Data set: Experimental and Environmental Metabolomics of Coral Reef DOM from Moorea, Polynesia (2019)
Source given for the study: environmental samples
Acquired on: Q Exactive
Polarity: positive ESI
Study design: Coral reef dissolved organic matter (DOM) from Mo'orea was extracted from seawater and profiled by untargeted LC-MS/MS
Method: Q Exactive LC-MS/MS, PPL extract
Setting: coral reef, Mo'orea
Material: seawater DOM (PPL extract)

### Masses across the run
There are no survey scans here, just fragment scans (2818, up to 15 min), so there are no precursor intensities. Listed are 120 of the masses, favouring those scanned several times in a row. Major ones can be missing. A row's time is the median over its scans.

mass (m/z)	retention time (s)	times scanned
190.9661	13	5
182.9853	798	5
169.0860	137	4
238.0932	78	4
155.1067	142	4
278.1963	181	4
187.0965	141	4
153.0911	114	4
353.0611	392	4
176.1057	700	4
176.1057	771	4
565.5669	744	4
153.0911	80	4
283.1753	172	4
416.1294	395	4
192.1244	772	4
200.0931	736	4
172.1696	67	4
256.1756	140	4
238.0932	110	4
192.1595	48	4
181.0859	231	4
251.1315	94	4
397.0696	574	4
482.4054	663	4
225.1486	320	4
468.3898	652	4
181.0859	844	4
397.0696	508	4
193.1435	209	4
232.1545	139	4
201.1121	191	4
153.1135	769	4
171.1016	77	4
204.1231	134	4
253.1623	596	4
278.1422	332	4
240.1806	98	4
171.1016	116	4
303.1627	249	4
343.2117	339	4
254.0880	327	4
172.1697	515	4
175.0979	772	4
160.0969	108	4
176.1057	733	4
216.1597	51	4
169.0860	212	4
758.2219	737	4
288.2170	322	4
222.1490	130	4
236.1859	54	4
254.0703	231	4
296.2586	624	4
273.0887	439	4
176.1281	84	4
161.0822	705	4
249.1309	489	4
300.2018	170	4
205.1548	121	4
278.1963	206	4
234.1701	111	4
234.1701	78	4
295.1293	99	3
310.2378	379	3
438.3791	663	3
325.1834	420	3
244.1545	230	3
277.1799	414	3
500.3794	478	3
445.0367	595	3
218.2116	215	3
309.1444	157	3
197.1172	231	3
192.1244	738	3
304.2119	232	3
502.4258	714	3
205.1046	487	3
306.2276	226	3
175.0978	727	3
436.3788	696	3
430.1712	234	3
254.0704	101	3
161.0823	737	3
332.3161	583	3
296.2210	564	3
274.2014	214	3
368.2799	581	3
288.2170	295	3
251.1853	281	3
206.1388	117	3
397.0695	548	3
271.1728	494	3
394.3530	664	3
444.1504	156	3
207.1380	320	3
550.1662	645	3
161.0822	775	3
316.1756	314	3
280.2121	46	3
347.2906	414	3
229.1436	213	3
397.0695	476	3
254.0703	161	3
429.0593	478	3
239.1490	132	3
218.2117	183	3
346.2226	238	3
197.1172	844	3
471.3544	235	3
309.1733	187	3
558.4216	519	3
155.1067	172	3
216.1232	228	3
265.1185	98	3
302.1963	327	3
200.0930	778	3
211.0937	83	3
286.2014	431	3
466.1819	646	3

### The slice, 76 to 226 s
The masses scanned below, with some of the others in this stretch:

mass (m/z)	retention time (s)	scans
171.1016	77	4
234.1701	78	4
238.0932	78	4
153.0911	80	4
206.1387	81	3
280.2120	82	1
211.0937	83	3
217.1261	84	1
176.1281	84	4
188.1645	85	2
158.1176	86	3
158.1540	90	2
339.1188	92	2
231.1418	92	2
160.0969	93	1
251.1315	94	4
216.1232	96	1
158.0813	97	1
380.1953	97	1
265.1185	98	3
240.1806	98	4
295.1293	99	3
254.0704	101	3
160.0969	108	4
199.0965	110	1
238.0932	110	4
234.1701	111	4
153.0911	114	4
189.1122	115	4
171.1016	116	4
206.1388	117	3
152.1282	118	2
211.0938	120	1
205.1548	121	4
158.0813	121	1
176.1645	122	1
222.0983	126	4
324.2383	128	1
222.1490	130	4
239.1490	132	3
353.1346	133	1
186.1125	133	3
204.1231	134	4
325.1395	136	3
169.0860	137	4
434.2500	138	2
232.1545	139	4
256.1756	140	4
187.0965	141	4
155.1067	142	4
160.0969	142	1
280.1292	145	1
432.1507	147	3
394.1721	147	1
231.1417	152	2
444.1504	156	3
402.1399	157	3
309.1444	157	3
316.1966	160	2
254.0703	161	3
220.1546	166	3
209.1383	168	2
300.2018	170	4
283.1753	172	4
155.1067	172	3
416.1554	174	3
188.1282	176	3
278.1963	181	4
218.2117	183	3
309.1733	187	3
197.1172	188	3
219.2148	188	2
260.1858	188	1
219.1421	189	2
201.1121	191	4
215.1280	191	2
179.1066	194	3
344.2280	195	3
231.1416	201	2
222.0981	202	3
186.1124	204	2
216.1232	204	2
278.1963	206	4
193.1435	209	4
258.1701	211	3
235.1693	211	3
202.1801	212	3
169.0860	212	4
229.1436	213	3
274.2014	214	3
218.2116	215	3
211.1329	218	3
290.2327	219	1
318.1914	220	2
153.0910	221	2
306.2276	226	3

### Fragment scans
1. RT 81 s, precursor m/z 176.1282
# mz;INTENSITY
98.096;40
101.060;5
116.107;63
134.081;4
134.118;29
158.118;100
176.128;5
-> Assigned product ions: 158.118 C8H16NO2+, 116.107 C6H14NO+. C8H18NO3+; most likely C8H17NO3 as [M+H]+. No structure assigned. Confidence 0.99.
Possible structures for C8H17NO3 [M+H]+ (probability): 0.12 N,N-bis(2-hydroxypropyl)acetamide, CC(=O)N(CC(C)O)CC(C)O | 0.88 something else

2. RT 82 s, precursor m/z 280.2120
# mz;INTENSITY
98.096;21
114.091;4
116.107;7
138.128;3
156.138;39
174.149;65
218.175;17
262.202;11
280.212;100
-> Fragments: 174.149 C9H20NO2+, 98.096 C6H12N+. C13H30NO5+; most likely C13H29NO5 as [M+H]+. No structure assigned. Confidence 0.99.

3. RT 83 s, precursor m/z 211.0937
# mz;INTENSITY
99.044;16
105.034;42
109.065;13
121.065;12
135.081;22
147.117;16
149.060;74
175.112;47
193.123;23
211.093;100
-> Assigned product ions: 135.081 C9H11O+, 105.034 C7H5O+, 99.044 C5H7O2+. Best ion formula, uncertain: C9H16NaO4+.

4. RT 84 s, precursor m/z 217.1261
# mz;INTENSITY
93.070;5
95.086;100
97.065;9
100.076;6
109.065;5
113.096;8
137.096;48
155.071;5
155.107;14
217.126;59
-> Tentative formulas, best first: C11H21O2S+, score 0.65. Assuming C11H21O2S+: peaks explained: 137.096 C9H13O+, 95.086 C7H11+.

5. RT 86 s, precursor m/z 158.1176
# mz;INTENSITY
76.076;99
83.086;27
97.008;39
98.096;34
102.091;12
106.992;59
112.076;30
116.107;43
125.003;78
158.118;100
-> Fragment formulas: 116.107 C6H14NO+, 98.096 C6H12N+, 76.076 C3H10NO+. The ion is C8H16NO2+. Confidence 0.99.

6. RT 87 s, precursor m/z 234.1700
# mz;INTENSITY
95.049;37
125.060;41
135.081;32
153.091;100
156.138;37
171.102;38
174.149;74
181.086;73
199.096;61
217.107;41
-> Assigned product ions: 174.149 C9H20NO2+, 153.091 C9H13O2+, 125.060 C7H9O2+. C11H24NO4+; most likely C11H23NO4 as [M+H]+. No structure assigned. Confidence 0.92.

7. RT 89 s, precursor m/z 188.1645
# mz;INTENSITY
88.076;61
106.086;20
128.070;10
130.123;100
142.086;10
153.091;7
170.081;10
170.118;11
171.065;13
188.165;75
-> Fragments: 130.123 C7H16NO+, 88.076 C4H10NO+. C10H22NO2+; most likely C10H21NO2 as [M+H]+. No structure assigned. Confidence 0.94.

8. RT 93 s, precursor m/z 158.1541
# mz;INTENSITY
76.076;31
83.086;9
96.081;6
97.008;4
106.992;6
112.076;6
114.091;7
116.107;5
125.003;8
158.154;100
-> Peaks explained: 114.091 C6H12NO+, 83.086 C6H11+, 76.076 C3H10NO+. C9H20NO+; most likely C9H19NO as [M+H]+. No structure assigned. Confidence 0.92.

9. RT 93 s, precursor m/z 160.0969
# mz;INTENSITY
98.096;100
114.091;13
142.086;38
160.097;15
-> Assigned product ions: 142.086 C7H12NO2+, 114.091 C6H12NO+, 98.096 C6H12N+. C7H14NO3+; most likely C7H13NO3 as [M+H]+. No structure assigned. Confidence 0.93.
Possible structures for C7H13NO3 [M+H]+ (probability): 0.10 7-amino-3-oxoheptanoic acid, NCCCCC(=O)CC(=O)O | 0.90 something else

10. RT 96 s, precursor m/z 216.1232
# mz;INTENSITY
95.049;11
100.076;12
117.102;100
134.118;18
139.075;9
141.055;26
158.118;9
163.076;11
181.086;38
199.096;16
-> Precursor loses NH3 to 199.096, H2O + NH3 to 181.086. Assigned product ions: 199.096 C10H15O4+, 181.086 C10H13O3+, 163.076 C10H11O2+, 158.118 C8H16NO2+, 141.055 C7H9O3+, 95.049 C6H7O+. C10H18NO4+; most likely C10H14O4 as [M+NH4]+. No structure assigned. Confidence 0.97.

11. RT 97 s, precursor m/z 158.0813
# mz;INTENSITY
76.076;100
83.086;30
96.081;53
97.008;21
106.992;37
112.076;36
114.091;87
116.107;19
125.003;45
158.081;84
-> Fragments: 114.091 C6H12NO+, 112.076 C6H10NO+, 96.081 C6H10N+, 83.086 C6H11+, 76.076 C3H10NO+. The ion is C7H12NO3+. Confidence 1.00.

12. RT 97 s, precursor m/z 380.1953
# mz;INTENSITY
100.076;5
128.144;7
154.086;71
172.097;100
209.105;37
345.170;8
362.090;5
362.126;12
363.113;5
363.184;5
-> By mass alone: 172.097 C8H14NO3+, 154.086 C8H12NO2+, 128.144 C8H18N+.

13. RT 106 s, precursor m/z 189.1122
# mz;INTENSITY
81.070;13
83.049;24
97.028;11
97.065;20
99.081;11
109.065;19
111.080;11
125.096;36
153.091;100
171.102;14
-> Assigned ions: 153.091 C9H13O2+, 125.096 C8H13O+, 97.065 C6H9O+, 83.049 C5H7O+. The ion is C9H17O4+. Confidence 1.00.

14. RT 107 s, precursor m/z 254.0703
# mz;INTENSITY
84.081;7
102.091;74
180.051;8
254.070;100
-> By mass alone: 102.091 C5H12NO+, 84.081 C5H10N+.

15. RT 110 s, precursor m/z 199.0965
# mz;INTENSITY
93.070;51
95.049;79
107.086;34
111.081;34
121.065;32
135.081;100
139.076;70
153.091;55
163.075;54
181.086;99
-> Assigned product ions: 181.086 C10H13O3+, 163.075 C10H11O2+, 153.091 C9H13O2+, 139.076 C8H11O2+, 135.081 C9H11O+, 95.049 C6H7O+. The ion is C10H15O4+. Confidence 1.00.

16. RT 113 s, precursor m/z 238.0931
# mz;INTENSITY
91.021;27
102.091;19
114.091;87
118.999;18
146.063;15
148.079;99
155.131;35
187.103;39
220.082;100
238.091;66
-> Precursor loses H2O to 220.082. Tentative formulas, best first: C9H20NO2S2+, score 0.82. If right, neutral C9H19NO2S2, [M+H]+. Assuming C9H20NO2S2+: peaks explained: 220.082 C9H18NOS2+, 148.079 C6H14NOS+, 118.999 C4H7S2+, 114.091 C6H12NO+, 102.091 C5H12NO+, 91.021 C3H7OS+.

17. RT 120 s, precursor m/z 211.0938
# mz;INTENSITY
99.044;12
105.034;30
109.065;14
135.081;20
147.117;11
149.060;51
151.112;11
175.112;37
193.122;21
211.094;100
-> Fragment formulas: 135.081 C9H11O+, 109.065 C7H9O+, 105.034 C7H5O+, 99.044 C5H7O2+. Best ion formula, uncertain: C9H16NaO4+.

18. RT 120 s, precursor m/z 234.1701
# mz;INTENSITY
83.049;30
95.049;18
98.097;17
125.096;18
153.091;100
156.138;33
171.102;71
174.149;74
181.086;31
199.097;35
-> Fragments: 174.149 C9H20NO2+, 171.102 C9H15O3+, 156.138 C9H18NO+, 153.091 C9H13O2+. The ion is C11H24NO4+. Confidence 0.98.

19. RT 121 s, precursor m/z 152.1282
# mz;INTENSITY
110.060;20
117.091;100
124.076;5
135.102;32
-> Assigned ions: 135.102 C6H15O3+, 117.091 C6H13O2+. C6H18NO3+; most likely C6H14O3 as [M+NH4]+. No structure assigned. Confidence 0.99.
Possible structures for C6H14O3 [M+NH4]+ (probability): 0.25 Trimethylolpropane, CCC(CO)(CO)CO | 0.13 1,1'-oxydi-2-propanol, CC(O)COCC(C)O | 0.03 3-(3-hydroxypropoxy)propan-1-ol, OCCCOCCCO | 0.59 something else

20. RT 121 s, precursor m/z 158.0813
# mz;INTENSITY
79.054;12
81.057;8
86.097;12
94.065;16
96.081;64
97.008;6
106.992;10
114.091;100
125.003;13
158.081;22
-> Fragments: 114.091 C6H12NO+, 96.081 C6H10N+, 94.065 C6H8N+, 86.097 C5H12N+, 79.054 C6H7+. The ion is C7H12NO3+. Confidence 1.00.

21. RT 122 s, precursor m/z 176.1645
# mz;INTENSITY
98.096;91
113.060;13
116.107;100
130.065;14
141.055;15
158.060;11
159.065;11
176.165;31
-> Fragment formulas: 116.107 C6H14NO+, 98.096 C6H12N+. C9H22NO2+; most likely C9H21NO2 as [M+H]+. No structure assigned. Confidence 0.97.

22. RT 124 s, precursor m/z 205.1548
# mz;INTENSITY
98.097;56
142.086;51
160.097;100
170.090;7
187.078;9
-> Assigned ions: 160.097 C7H14NO3+, 142.086 C7H12NO2+, 98.097 C6H12N+. The ion is C9H21N2O3+. Confidence 1.00.

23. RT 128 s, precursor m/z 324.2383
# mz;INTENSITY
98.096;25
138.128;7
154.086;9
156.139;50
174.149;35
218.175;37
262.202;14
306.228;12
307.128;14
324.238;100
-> Peaks explained: 306.228 C15H32NO5+, 262.202 C13H28NO4+, 218.175 C11H24NO3+, 174.149 C9H20NO2+, 156.139 C9H18NO+, 98.096 C6H12N+. The ion is C15H34NO6+. Confidence 0.95.

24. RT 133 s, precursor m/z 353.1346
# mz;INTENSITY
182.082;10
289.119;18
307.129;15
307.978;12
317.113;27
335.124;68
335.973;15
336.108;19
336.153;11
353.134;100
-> Assigned ions: 335.124 C16H19N2O6+, 317.113 C16H17N2O5+. Best ion formula, uncertain: C16H21N2O7+. Confidence 0.60.

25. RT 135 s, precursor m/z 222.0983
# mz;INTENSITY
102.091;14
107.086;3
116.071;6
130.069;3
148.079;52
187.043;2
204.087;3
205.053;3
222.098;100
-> Best ion formula, uncertain: C9H20NOS2+. This spectrum alone may not be enough to confirm it. Confidence 0.68.
Possible structures for C9H19NOS2 [M+H]+ (probability): 0.11 CC(O)CN1CC(C)SSC(C)C1 (in silico) | 0.89 something else

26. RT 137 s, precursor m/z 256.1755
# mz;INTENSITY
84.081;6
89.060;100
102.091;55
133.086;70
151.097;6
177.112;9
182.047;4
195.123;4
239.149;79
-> The ion is C10H26NO6+. Confidence 1.00. Class: Organooxygen compounds.

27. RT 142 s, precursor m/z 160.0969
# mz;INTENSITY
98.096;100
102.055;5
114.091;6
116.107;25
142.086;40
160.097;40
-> Peaks explained: 142.086 C7H12NO2+, 98.096 C6H12N+. C7H14NO3+; most likely C7H13NO3 as [M+H]+. No structure assigned. Confidence 0.93.
Possible structures for C7H13NO3 [M+H]+ (probability): 0.10 7-amino-3-oxoheptanoic acid, NCCCCC(=O)CC(=O)O | 0.90 something else

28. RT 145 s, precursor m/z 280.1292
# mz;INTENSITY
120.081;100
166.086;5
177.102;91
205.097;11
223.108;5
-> Peaks explained: 177.102 C10H13N2O+, 120.081 C8H10N+. C13H18N3O4+; most likely C13H17N3O4 as [M+H]+. No structure assigned. Confidence 0.99. Class: Carboxylic acids and derivatives.
Possible structures for C13H17N3O4 [M+H]+ (probability): 0.16 Gly-Phe-Gly, NCC(=O)NC(Cc1ccccc1)C(=O)NCC(=O)O | 0.07 Gly-Gly-Phe, NCC(=O)NCC(=O)NC(Cc1ccccc1)C(=O)O | 0.06 Phe-Gly-Gly, NC(Cc1ccccc1)C(=O)NCC(=O)NCC(=O)O | 0.71 something else

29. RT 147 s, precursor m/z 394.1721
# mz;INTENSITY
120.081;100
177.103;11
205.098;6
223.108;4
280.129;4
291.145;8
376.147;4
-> Fragment formulas: 291.145 C14H19N4O3+, 280.129 C13H18N3O4+, 223.108 C11H15N2O3+, 205.098 C11H13N2O2+, 177.103 C10H13N2O+, 120.081 C8H10N+. C17H24N5O6+; most likely C17H23N5O6 as [M+H]+. No structure assigned. Confidence 1.00. Class: Polypeptides.
Possible structures for C17H23N5O6 [M+H]+ (probability): 0.22 NCC(=O)NCC(=O)NCC(=O)NC(Cc1ccccc1)C(=O)NCC(=O)O (in silico) | 0.78 something else

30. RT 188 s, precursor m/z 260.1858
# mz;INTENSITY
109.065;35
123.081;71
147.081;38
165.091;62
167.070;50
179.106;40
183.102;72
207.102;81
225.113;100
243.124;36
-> Assigned product ions: 183.102 C10H15O3+, 179.106 C11H15O2+, 165.091 C10H13O2+. C13H26NO4+; most likely C13H22O4 as [M+NH4]+. No structure assigned. Confidence 0.87.

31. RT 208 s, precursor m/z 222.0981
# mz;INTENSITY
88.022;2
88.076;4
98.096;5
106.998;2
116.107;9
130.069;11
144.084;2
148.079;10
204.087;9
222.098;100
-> Precursor loses H2O to 204.087. Assigned product ions: 148.079 C6H14NOS+, 130.069 C6H12NS+. C9H20NOS2+; most likely C9H19NOS2 as [M+H]+. No structure assigned. Confidence 0.78.
Possible structures for C9H19NOS2 [M+H]+ (probability): 0.17 CC(O)CN1CC(C)SSC(C)C1 (in silico) | 0.83 something else

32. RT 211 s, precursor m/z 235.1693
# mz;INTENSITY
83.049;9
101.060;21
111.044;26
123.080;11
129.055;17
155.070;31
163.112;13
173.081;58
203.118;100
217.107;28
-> Assigned product ions: 163.112 C11H15O+, 111.044 C6H7O2+, 101.060 C5H9O2+. Best ion formula, uncertain: C15H23O2+. Much of the strong signal is not assigned to this ion.

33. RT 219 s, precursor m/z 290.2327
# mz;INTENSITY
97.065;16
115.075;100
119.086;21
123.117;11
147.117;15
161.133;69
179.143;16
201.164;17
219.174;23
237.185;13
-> Assigned product ions: 161.133 C12H17+, 115.075 C6H11O2+. C15H32NO4+; most likely C15H28O4 as [M+NH4]+. No structure assigned. Confidence 0.87.

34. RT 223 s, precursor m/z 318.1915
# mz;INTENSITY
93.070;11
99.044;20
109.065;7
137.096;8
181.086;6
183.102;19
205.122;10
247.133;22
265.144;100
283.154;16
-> Peaks explained: 265.144 C15H21O4+, 247.133 C15H19O3+. C15H28NO6+; most likely C15H24O6 as [M+NH4]+. No structure assigned. Confidence 0.97.

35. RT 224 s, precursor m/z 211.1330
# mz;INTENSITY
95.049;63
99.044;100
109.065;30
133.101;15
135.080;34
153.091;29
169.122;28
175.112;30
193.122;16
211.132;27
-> Peaks explained: 175.112 C12H15O+, 153.091 C9H13O2+, 135.080 C9H11O+, 109.065 C7H9O+, 99.044 C5H7O2+, 95.049 C6H7O+. The ion is C12H19O3+. Confidence 1.00.

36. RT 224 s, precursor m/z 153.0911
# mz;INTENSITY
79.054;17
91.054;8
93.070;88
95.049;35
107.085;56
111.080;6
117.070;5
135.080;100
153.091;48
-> Assigned product ions: 135.080 C9H11O+, 107.085 C8H11+, 95.049 C6H7O+, 93.070 C7H9+. The ion is C9H13O2+. Confidence 1.00.

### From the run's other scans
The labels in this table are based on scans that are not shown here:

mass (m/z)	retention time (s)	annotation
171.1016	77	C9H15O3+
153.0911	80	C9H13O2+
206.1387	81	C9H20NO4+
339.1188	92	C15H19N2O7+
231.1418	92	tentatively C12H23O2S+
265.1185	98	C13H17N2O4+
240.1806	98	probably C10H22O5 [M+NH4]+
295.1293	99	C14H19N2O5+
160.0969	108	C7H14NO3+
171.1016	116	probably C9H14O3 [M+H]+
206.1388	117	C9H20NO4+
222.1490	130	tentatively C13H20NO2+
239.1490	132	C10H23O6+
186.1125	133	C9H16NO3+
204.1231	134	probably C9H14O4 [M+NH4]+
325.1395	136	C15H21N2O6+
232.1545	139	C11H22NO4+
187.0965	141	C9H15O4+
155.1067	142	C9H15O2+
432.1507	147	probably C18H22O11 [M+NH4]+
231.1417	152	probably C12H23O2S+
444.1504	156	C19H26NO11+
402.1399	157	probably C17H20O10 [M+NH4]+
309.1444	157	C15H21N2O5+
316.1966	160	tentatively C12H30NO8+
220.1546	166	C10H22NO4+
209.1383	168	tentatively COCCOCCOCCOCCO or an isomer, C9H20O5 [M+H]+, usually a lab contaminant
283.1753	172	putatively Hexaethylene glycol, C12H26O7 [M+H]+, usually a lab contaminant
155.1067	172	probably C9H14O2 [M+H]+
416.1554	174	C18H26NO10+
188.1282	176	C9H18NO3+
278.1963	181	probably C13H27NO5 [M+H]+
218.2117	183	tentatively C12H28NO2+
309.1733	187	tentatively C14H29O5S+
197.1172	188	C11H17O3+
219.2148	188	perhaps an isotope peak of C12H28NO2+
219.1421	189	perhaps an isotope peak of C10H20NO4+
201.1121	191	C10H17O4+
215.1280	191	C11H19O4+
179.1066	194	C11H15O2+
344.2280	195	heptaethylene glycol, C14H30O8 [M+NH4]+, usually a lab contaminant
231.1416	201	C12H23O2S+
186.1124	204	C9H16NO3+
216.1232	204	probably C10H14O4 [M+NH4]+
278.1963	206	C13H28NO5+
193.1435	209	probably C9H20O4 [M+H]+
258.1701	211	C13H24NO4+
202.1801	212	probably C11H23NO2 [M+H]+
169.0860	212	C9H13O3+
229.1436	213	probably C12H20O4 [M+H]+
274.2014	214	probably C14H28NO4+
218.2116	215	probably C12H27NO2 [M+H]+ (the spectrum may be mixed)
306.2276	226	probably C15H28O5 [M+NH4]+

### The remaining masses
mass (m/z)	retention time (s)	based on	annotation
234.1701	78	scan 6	probably C11H23NO4 [M+H]+
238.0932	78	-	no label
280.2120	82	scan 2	probably C13H29NO5 [M+H]+
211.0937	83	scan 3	tentatively C9H16NaO4+
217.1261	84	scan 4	no label
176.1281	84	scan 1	probably C8H17NO3 [M+H]+
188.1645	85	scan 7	probably C10H21NO2 [M+H]+
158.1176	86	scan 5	C8H16NO2+
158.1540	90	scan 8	probably C9H19NO [M+H]+
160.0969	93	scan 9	probably C7H13NO3 [M+H]+
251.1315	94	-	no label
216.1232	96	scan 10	probably C10H14O4 [M+NH4]+
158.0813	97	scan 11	C7H12NO3+
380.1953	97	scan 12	no label
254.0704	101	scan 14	no label
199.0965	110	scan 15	C10H15O4+
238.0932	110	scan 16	no label
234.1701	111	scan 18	C11H24NO4+
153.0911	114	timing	probably [M+H-H2O]+ of the molecule that gives 171.1016 (C9H14O3)
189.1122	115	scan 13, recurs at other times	C9H17O4+ (perhaps background, or a peak's tail)
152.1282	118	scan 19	probably C6H14O3 [M+NH4]+
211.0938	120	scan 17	tentatively C9H16NaO4+
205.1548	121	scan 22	C9H21N2O3+
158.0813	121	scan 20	C7H12NO3+
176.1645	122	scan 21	probably C9H21NO2 [M+H]+
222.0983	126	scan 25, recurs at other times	tentatively C9H20NOS2+ (perhaps background, or a peak's tail)
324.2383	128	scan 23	C15H34NO6+
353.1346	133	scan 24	tentatively C16H21N2O7+
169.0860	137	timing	probably [M+H-H2O]+ of the molecule that gives 204.1231 (C9H14O4)
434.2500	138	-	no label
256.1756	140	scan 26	C10H26NO6+, in a PEG-type series, so probably a contaminant
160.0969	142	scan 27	probably C7H13NO3 [M+H]+
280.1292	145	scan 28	probably C13H17N3O4 [M+H]+
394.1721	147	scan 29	probably C17H23N5O6 [M+H]+
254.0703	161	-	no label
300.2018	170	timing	probably [M+NH4]+ of the molecule that gives 283.1753 (putatively Hexaethylene glycol), usually a lab contaminant
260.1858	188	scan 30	probably C13H22O4 [M+NH4]+
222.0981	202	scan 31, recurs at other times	probably C9H19NOS2 [M+H]+ (perhaps background, or a peak's tail)
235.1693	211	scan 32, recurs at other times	tentatively C15H23O2+ (the spectrum may be mixed) (perhaps background, or a peak's tail)
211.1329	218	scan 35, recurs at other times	C12H19O3+ (perhaps background, or a peak's tail)
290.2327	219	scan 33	probably C15H28O4 [M+NH4]+
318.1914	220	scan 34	probably C15H24O6 [M+NH4]+
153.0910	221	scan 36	C9H13O2+

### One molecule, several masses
- At 116 s, 2 masses probably come from one molecule, C9H14O3: 171.1016 [M+H]+ and 153.0911 [M+H-H2O]+.
- At 134 s, 2 masses probably come from one molecule, C9H14O4: 204.1231 [M+NH4]+ and 169.0860 [M+H-H2O]+.
- At 172 s, 2 masses probably come from one molecule, putatively Hexaethylene glycol (C12H26O7), usually a lab contaminant: 283.1753 [M+H]+ and 300.2018 [M+NH4]+.